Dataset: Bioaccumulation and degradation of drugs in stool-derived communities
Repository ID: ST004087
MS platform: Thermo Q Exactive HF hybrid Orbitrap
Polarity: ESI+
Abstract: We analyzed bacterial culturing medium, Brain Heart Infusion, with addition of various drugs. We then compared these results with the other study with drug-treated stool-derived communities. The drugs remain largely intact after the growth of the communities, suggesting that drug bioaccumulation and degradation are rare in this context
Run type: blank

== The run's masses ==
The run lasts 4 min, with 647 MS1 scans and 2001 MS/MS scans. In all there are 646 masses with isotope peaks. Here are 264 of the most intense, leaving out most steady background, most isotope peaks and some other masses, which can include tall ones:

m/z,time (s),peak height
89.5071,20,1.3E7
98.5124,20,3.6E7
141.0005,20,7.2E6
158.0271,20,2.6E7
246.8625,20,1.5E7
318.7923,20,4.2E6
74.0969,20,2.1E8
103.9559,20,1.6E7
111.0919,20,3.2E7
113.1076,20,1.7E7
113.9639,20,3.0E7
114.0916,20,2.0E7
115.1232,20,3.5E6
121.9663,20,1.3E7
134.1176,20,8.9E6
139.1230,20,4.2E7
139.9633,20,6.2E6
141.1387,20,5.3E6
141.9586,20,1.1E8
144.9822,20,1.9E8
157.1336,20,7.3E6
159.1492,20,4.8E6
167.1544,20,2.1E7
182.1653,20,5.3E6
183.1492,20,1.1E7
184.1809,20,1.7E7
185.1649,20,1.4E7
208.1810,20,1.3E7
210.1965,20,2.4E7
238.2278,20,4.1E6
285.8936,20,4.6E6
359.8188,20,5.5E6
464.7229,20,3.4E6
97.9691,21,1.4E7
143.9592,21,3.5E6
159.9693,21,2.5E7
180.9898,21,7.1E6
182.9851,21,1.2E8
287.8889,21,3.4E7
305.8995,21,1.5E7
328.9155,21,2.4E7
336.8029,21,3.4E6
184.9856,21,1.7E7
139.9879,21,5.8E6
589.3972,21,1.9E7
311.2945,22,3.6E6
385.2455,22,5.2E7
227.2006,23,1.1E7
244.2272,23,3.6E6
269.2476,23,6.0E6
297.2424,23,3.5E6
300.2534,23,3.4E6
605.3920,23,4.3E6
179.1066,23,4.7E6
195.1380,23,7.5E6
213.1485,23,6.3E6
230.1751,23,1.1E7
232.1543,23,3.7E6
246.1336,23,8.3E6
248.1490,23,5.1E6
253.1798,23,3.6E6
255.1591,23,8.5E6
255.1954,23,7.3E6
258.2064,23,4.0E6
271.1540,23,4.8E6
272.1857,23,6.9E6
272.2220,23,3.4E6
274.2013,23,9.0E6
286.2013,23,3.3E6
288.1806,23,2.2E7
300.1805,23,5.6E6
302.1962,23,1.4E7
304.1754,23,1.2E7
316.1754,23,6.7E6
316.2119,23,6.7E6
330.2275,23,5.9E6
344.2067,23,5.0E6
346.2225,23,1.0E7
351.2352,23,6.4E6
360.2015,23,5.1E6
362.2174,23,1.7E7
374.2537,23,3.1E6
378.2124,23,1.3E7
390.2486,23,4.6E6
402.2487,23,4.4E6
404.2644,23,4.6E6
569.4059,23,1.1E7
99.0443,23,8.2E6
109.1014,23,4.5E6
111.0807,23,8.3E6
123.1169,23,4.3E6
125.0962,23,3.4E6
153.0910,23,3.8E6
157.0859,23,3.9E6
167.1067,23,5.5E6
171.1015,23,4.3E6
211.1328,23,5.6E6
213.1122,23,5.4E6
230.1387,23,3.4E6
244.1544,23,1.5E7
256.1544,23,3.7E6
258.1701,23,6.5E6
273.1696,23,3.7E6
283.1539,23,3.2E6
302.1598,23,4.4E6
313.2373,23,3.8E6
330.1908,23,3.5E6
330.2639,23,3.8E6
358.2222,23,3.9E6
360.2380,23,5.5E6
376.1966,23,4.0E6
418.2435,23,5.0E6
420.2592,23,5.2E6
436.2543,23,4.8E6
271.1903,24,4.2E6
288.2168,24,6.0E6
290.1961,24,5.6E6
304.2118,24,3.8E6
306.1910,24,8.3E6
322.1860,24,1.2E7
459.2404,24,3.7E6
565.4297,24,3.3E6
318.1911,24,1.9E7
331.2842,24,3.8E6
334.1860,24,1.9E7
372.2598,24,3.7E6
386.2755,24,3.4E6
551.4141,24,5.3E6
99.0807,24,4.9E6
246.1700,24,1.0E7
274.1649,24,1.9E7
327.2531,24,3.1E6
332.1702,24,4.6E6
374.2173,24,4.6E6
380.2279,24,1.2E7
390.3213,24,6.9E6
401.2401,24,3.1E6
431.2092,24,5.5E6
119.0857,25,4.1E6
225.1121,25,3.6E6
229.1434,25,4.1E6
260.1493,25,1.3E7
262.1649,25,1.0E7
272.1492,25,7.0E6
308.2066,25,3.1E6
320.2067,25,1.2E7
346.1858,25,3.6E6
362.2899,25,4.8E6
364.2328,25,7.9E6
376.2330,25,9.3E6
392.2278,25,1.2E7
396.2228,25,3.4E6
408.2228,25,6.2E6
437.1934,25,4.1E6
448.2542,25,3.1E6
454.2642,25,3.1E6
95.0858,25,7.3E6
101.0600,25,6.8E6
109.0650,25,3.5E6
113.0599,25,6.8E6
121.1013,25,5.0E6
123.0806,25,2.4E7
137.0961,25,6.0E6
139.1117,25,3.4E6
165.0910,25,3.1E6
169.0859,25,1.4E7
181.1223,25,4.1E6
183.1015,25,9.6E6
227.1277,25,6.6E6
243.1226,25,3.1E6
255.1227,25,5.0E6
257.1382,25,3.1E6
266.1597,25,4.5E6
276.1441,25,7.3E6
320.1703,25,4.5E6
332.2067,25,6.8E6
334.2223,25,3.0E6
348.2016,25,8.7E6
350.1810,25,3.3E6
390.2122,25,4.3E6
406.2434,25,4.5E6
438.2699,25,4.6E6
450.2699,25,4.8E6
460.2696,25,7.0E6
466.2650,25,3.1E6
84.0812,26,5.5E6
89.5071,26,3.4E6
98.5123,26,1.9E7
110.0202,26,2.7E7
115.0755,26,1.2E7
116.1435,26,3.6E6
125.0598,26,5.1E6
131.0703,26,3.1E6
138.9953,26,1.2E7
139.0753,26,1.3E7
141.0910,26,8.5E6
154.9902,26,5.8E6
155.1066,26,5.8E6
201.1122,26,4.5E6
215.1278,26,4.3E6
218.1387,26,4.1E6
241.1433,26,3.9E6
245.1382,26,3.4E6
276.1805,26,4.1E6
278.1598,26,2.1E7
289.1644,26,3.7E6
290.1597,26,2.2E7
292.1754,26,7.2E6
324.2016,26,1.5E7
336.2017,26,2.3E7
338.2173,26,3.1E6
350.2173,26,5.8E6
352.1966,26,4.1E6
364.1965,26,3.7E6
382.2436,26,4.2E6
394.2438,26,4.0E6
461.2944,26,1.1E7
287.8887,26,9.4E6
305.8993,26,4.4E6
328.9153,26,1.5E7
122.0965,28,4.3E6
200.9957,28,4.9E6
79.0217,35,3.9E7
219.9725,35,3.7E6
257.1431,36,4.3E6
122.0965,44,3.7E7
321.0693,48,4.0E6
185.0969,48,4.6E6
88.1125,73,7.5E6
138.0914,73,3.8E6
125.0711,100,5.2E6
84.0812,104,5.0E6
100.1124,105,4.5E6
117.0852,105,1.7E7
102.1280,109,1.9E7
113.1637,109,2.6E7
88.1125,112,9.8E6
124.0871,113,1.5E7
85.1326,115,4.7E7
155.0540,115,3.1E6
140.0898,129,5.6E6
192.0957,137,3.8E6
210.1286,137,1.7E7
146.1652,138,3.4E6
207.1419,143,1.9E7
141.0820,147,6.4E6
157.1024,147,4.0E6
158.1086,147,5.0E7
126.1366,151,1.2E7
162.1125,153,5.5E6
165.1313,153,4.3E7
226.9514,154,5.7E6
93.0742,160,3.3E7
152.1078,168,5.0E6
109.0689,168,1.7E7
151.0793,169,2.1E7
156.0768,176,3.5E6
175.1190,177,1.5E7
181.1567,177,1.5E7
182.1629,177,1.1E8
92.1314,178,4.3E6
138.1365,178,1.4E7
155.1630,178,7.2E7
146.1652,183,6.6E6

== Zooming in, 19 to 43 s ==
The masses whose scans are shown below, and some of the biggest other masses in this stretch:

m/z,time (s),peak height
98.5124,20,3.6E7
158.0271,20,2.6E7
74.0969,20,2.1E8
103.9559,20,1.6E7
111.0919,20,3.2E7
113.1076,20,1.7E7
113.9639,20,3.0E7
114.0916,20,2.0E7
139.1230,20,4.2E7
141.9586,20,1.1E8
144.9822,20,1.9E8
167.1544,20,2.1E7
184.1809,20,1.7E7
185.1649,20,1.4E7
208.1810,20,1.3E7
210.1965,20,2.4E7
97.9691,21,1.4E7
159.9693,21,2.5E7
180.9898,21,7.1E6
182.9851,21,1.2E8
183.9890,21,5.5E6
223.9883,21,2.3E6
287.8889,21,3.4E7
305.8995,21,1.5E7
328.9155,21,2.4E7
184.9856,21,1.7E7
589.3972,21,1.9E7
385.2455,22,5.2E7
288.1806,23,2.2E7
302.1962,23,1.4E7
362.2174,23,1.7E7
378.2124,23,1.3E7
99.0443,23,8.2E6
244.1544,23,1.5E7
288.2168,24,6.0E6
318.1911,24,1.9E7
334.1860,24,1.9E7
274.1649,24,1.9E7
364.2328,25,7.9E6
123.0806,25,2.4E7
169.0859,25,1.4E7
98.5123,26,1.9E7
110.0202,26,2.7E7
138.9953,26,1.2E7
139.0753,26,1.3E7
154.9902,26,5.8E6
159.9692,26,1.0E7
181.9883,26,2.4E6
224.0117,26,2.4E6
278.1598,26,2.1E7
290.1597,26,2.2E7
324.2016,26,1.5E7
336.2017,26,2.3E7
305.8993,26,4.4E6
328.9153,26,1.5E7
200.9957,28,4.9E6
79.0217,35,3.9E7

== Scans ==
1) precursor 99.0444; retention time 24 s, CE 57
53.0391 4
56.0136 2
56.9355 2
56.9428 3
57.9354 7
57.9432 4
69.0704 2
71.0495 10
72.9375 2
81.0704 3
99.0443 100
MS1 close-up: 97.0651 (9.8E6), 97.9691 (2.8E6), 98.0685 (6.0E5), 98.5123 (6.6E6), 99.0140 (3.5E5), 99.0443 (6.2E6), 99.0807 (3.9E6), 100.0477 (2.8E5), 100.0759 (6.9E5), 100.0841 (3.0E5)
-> Ion C5H7O2+, likely [M+H]+ of C5H6O2; structure open.

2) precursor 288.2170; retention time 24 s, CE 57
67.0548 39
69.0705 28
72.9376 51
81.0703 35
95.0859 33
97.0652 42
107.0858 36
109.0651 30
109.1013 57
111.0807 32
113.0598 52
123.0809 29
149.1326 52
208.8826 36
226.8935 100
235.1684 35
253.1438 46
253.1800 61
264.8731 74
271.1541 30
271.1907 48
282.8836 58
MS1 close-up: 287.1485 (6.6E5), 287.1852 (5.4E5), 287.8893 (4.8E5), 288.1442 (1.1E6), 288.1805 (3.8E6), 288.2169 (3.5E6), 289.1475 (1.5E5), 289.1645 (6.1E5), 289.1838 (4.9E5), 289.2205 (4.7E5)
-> The ion is C15H30NO4+. Confidence 0.94. The spectrum may be mixed.
Peak formulas, by exact mass:
- m/z 67.0548 C5H7+
- m/z 69.0705 C5H9+
- m/z 81.0703 C6H9+
- m/z 95.0859 C7H11+
- m/z 97.0652 C6H9O+
- m/z 107.0858 C8H11+
- m/z 109.0651 C7H9O+
- m/z 109.1013 C8H13+
- m/z 111.0807 C7H11O+
- m/z 113.0598 C6H9O2+
- m/z 123.0809 C8H11O+
- m/z 149.1326 C11H17+
- m/z 253.1800 C15H25O3+
- m/z 271.1907 C15H27O4+

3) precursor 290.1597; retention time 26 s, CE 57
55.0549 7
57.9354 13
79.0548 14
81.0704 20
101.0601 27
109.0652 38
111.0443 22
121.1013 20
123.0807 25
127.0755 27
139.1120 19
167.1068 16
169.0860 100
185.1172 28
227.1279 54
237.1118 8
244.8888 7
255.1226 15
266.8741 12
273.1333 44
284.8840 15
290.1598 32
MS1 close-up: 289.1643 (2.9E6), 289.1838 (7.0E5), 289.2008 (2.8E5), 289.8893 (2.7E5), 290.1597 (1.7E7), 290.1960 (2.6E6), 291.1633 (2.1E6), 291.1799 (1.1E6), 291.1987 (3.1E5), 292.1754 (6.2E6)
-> Ion C13H24NO6+, likely [M+NH4]+ of C13H20O6; structure open. Confidence 0.88.
Peak formulas, by exact mass:
- m/z 55.0549 C4H7+
- m/z 79.0548 C6H7+
- m/z 81.0704 C6H9+
- m/z 101.0601 C5H9O2+
- m/z 109.0652 C7H9O+
- m/z 111.0443 C6H7O2+
- m/z 121.1013 C9H13+
- m/z 123.0807 C8H11O+
- m/z 127.0755 C7H11O2+
- m/z 139.1120 C9H15O+
- m/z 167.1068 C10H15O2+
- m/z 169.0860 C9H13O3+
- m/z 185.1172 C10H17O3+
- m/z 227.1279 C12H19O4+
- m/z 255.1226 C13H19O5+
- m/z 273.1333 C13H21O6+
- m/z 290.1598 precursor
Chance of each structure for C13H20O6 [M+NH4]+:
- 6,8-dioxotridecanedioic acid, O=C(O)CCCCC(=O)CC(=O)CCCCC(=O)O (5%)
- CCC1CC(=O)OC(C)CC(=O)OC(C)CC(=O)O1 (3%)
- CC(C)(CC(=O)CC(=O)CC(C)(C)C(=O)O)C(=O)O (in silico) (3%)
- not listed (89%)

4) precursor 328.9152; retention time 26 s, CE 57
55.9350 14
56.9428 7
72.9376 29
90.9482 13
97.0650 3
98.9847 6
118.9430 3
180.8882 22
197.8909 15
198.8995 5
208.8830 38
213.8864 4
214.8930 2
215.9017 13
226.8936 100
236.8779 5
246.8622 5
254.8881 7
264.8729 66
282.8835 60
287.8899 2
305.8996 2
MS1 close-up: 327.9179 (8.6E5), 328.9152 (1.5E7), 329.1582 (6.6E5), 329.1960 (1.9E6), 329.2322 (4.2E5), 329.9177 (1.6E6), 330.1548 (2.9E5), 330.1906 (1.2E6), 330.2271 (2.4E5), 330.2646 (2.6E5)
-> Likely inorganic or metal-containing ion. Confidence 0.80.

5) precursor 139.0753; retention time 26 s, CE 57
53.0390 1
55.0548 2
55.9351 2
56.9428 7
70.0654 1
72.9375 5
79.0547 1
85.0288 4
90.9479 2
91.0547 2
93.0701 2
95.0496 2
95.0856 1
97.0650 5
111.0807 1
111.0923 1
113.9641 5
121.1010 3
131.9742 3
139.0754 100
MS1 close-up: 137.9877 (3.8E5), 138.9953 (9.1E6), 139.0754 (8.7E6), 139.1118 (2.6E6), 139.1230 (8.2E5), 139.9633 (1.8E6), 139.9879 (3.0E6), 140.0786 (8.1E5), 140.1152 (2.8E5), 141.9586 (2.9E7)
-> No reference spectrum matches. No confident formula. Losses from the precursor: C2H2O to 97.0650, CH2O2 to 93.0701. Small ions: 111.0807 C7H11O+, 97.0650 C6H9O+, 95.0856 C7H11+, 95.0496 C6H7O+, 93.0701 C7H9+, 91.0547 C7H7+, 85.0288 C4H5O2+, 79.0547 C6H7+, 70.0654 C4H8N+, 55.0548 C4H7+, 53.0390 C4H5+. Often a marker: 91.0547 (benzyl or tropylium); isomers are possible. The spectrum may be mixed.

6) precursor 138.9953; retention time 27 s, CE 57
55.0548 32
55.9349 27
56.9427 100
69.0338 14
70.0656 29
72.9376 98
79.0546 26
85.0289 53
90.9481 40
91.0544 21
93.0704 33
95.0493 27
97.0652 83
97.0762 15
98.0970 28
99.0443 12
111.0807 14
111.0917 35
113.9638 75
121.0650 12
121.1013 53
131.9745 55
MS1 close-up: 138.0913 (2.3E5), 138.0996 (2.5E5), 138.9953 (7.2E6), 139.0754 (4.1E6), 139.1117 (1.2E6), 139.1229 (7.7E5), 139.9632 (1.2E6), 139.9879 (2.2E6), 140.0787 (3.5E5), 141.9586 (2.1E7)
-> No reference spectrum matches. No confident formula.

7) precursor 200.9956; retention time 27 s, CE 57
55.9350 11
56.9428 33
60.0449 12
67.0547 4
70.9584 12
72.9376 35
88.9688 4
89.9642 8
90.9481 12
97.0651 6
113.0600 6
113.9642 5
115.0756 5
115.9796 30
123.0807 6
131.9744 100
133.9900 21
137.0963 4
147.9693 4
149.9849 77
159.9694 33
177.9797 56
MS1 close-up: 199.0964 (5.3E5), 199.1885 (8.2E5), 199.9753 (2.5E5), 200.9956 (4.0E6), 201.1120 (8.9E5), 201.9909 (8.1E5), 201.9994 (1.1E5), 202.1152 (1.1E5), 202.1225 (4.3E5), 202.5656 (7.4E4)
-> Likely inorganic or metal-containing ion. Confidence 0.80.

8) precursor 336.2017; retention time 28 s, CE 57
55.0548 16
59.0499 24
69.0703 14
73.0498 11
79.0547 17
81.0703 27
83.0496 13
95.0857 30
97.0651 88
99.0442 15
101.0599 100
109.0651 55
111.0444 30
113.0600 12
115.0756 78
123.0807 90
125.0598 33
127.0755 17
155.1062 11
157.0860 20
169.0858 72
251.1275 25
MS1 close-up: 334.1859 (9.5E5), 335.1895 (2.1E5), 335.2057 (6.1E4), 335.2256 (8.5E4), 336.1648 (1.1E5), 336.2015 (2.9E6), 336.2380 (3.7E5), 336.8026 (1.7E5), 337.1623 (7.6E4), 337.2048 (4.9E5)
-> Ion C15H30NO7+, likely [M+NH4]+ of C15H26O7; structure open. Confidence 0.87.
Peak formulas, by exact mass:
- m/z 55.0548 C4H7+
- m/z 59.0499 C3H7O+
- m/z 69.0703 C5H9+
- m/z 79.0547 C6H7+
- m/z 81.0703 C6H9+
- m/z 83.0496 C5H7O+
- m/z 95.0857 C7H11+
- m/z 97.0651 C6H9O+
- m/z 99.0442 C5H7O2+
- m/z 101.0599 C5H9O2+
- m/z 109.0651 C7H9O+
- m/z 111.0444 C6H7O2+
- m/z 113.0600 C6H9O2+
- m/z 115.0756 C6H11O2+
- m/z 123.0807 C8H11O+
- m/z 125.0598 C7H9O2+
- m/z 127.0755 C7H11O2+
- m/z 155.1062 C9H15O2+
- m/z 157.0860 C8H13O3+
- m/z 169.0858 C9H13O3+

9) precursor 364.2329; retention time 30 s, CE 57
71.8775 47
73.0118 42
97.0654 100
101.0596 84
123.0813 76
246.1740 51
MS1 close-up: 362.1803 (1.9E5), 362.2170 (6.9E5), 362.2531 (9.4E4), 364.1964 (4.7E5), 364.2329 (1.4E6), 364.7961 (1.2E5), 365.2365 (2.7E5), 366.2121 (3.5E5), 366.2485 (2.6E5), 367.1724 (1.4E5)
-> Ion formula probably C17H34NO7+. This ion alone may not settle the call. Confidence 0.87.
Peak formulas, by exact mass:
- m/z 97.0654 C6H9O+
- m/z 101.0596 C5H9O2+
- m/z 123.0813 C8H11O+

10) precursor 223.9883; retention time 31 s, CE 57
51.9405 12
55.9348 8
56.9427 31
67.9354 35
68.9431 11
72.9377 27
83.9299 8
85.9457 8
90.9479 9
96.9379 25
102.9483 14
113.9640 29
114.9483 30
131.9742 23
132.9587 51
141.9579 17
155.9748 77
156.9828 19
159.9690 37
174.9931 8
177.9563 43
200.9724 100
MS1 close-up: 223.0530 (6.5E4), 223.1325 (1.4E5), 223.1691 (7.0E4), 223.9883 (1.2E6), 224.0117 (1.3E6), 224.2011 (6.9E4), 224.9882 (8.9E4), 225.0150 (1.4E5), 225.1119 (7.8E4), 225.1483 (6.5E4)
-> Likely inorganic or metal-containing ion. Confidence 0.80. The spectrum may be mixed.

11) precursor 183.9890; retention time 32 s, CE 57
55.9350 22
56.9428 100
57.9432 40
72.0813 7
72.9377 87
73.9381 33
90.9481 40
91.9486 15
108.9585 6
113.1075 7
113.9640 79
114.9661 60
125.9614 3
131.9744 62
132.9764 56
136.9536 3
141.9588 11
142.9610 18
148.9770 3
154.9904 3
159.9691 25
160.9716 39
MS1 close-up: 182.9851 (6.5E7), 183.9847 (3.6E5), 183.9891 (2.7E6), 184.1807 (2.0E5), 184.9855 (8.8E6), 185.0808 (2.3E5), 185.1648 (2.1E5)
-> Likely inorganic or metal-containing ion. Confidence 0.80.

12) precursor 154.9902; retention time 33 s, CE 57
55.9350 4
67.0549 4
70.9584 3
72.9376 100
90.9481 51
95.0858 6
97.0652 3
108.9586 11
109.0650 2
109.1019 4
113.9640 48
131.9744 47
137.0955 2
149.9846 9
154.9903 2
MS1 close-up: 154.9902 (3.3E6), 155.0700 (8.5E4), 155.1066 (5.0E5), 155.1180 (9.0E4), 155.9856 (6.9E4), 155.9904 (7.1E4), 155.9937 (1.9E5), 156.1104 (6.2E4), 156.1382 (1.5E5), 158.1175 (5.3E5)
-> Likely inorganic or metal-containing ion. Confidence 0.80.

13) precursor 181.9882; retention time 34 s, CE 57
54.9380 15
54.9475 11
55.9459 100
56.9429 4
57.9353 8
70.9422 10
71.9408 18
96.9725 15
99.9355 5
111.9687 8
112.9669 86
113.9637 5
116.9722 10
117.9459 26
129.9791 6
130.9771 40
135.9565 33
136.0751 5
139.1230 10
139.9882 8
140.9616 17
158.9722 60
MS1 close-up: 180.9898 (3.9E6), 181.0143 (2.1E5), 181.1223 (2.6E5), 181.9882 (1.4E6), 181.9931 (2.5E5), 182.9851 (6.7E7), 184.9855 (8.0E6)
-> Likely inorganic or metal-containing ion. Confidence 0.80.

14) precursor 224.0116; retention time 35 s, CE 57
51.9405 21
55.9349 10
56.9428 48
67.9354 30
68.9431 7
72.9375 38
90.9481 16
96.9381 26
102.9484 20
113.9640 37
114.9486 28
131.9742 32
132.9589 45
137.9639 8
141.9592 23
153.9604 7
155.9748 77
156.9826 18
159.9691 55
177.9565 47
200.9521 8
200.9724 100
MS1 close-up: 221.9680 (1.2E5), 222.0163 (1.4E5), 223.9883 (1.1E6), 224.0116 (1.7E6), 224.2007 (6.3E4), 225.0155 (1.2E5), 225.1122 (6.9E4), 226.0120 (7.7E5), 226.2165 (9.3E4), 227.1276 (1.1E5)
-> Likely inorganic or metal-containing ion. Confidence 0.80.

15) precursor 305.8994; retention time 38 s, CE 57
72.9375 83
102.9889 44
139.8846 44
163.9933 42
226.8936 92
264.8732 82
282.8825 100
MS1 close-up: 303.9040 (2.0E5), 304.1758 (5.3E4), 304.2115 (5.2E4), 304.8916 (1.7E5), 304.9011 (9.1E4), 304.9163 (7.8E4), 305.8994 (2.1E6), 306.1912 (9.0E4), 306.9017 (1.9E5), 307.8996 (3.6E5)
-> Likely inorganic or metal-containing ion. Confidence 0.80.

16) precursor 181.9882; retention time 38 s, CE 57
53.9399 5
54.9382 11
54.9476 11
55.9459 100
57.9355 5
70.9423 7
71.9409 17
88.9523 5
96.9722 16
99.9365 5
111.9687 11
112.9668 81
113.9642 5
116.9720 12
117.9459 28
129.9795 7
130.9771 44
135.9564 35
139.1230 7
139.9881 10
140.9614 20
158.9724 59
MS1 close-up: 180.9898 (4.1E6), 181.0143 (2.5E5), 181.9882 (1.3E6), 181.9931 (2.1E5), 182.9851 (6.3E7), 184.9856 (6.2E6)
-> Likely inorganic or metal-containing ion. Confidence 0.80.

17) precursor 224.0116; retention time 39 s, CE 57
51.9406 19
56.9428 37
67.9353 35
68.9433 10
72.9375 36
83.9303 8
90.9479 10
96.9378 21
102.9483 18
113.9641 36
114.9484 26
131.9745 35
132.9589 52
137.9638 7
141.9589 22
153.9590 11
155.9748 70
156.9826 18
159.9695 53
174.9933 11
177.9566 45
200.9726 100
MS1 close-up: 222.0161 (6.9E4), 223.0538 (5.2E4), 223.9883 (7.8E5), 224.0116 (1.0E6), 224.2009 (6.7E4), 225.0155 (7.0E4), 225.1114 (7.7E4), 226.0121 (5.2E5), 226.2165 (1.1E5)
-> Likely inorganic or metal-containing ion. Confidence 0.80.

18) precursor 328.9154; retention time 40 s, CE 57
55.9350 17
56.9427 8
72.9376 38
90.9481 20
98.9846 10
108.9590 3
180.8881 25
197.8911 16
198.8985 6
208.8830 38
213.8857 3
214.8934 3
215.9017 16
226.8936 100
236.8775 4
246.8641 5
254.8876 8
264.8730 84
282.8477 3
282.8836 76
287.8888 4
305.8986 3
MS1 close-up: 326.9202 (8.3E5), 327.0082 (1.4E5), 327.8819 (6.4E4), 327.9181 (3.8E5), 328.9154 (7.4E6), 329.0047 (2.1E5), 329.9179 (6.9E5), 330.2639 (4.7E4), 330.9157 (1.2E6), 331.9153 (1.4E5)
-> Likely inorganic or metal-containing ion. Confidence 0.80.

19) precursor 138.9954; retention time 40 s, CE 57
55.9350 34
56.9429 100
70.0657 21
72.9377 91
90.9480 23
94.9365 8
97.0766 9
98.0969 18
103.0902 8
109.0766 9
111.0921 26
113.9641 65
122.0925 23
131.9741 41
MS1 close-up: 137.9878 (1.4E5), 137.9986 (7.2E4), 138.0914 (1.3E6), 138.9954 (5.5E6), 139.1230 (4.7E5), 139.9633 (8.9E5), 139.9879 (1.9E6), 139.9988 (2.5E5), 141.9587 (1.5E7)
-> Likely inorganic or metal-containing ion. Confidence 0.80.

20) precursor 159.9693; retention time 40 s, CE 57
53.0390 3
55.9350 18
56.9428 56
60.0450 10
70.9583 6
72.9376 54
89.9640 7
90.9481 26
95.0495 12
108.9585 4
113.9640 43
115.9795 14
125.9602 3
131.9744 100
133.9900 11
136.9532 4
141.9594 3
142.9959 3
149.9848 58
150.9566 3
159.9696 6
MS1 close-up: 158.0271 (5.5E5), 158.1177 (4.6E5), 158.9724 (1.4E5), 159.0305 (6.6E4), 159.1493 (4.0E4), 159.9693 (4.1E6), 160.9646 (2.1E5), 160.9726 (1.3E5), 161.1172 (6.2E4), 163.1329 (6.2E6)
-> Likely inorganic or metal-containing ion. Confidence 0.80.

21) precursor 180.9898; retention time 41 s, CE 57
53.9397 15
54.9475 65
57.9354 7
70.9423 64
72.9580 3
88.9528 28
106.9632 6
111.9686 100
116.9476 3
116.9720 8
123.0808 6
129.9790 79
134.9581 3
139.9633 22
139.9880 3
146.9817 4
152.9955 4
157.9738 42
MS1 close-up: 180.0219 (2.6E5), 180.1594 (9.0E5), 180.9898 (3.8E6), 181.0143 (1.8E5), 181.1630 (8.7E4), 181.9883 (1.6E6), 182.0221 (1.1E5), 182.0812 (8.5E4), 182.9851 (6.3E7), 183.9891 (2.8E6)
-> Likely inorganic or metal-containing ion. Confidence 0.80.

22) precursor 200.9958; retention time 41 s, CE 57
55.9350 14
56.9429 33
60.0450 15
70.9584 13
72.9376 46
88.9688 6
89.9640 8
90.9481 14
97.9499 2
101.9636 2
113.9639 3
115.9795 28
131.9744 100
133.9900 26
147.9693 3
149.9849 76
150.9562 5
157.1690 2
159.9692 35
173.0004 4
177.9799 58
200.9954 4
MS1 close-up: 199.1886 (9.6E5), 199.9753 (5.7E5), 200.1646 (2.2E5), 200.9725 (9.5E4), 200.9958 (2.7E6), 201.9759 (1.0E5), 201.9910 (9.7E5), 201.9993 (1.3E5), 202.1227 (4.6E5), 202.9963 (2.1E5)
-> Likely inorganic or metal-containing ion. Confidence 0.80.

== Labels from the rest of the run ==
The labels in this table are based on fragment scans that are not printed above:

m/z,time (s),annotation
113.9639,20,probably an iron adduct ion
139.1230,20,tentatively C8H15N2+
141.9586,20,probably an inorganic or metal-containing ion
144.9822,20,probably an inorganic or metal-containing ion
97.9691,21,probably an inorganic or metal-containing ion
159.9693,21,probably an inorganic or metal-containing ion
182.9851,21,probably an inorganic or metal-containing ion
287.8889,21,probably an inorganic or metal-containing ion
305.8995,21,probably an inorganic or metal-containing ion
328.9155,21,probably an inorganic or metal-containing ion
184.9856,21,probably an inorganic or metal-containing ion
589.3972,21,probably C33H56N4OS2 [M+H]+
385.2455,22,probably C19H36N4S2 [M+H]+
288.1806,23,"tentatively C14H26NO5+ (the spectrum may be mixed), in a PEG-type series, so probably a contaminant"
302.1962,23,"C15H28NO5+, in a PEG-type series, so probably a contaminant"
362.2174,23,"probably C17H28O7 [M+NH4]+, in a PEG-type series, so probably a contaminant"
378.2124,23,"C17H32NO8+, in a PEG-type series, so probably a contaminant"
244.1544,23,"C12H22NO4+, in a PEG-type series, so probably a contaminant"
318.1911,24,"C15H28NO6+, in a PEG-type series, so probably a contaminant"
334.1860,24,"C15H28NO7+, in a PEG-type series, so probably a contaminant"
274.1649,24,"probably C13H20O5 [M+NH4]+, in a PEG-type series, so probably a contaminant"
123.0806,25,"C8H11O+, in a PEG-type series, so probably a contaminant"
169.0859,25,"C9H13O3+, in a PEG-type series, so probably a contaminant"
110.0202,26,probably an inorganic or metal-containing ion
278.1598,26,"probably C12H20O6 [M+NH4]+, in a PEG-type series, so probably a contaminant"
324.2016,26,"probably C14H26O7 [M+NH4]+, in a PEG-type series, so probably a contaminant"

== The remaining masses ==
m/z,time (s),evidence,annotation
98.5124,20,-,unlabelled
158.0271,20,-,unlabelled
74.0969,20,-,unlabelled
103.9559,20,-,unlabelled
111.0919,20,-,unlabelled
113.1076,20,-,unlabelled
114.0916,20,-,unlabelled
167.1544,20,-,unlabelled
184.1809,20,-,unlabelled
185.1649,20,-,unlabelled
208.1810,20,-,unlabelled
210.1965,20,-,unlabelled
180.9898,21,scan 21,probably an inorganic or metal-containing ion
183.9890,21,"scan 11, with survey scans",probably an isotope peak of 182.9851
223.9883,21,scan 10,probably an inorganic or metal-containing ion
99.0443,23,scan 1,probably C5H6O2 [M+H]+
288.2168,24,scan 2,C15H30NO4+ (the spectrum may be mixed)
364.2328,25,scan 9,"tentatively C17H34NO7+, in a PEG-type series, so probably a contaminant"
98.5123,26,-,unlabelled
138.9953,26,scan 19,probably an inorganic or metal-containing ion
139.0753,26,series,"likely a PEG-type polymer or detergent, one of a series 44.026 Da apart in neutral mass"
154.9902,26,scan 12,probably an inorganic or metal-containing ion
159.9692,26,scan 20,probably an inorganic or metal-containing ion
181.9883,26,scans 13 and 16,probably an inorganic or metal-containing ion
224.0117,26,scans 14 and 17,probably an inorganic or metal-containing ion
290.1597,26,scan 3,"probably C13H20O6 [M+NH4]+, in a PEG-type series, so probably a contaminant"
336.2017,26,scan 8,"probably C15H26O7 [M+NH4]+, in a PEG-type series, so probably a contaminant"
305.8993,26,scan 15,probably an inorganic or metal-containing ion
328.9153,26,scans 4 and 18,probably an inorganic or metal-containing ion
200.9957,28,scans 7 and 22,probably an inorganic or metal-containing ion
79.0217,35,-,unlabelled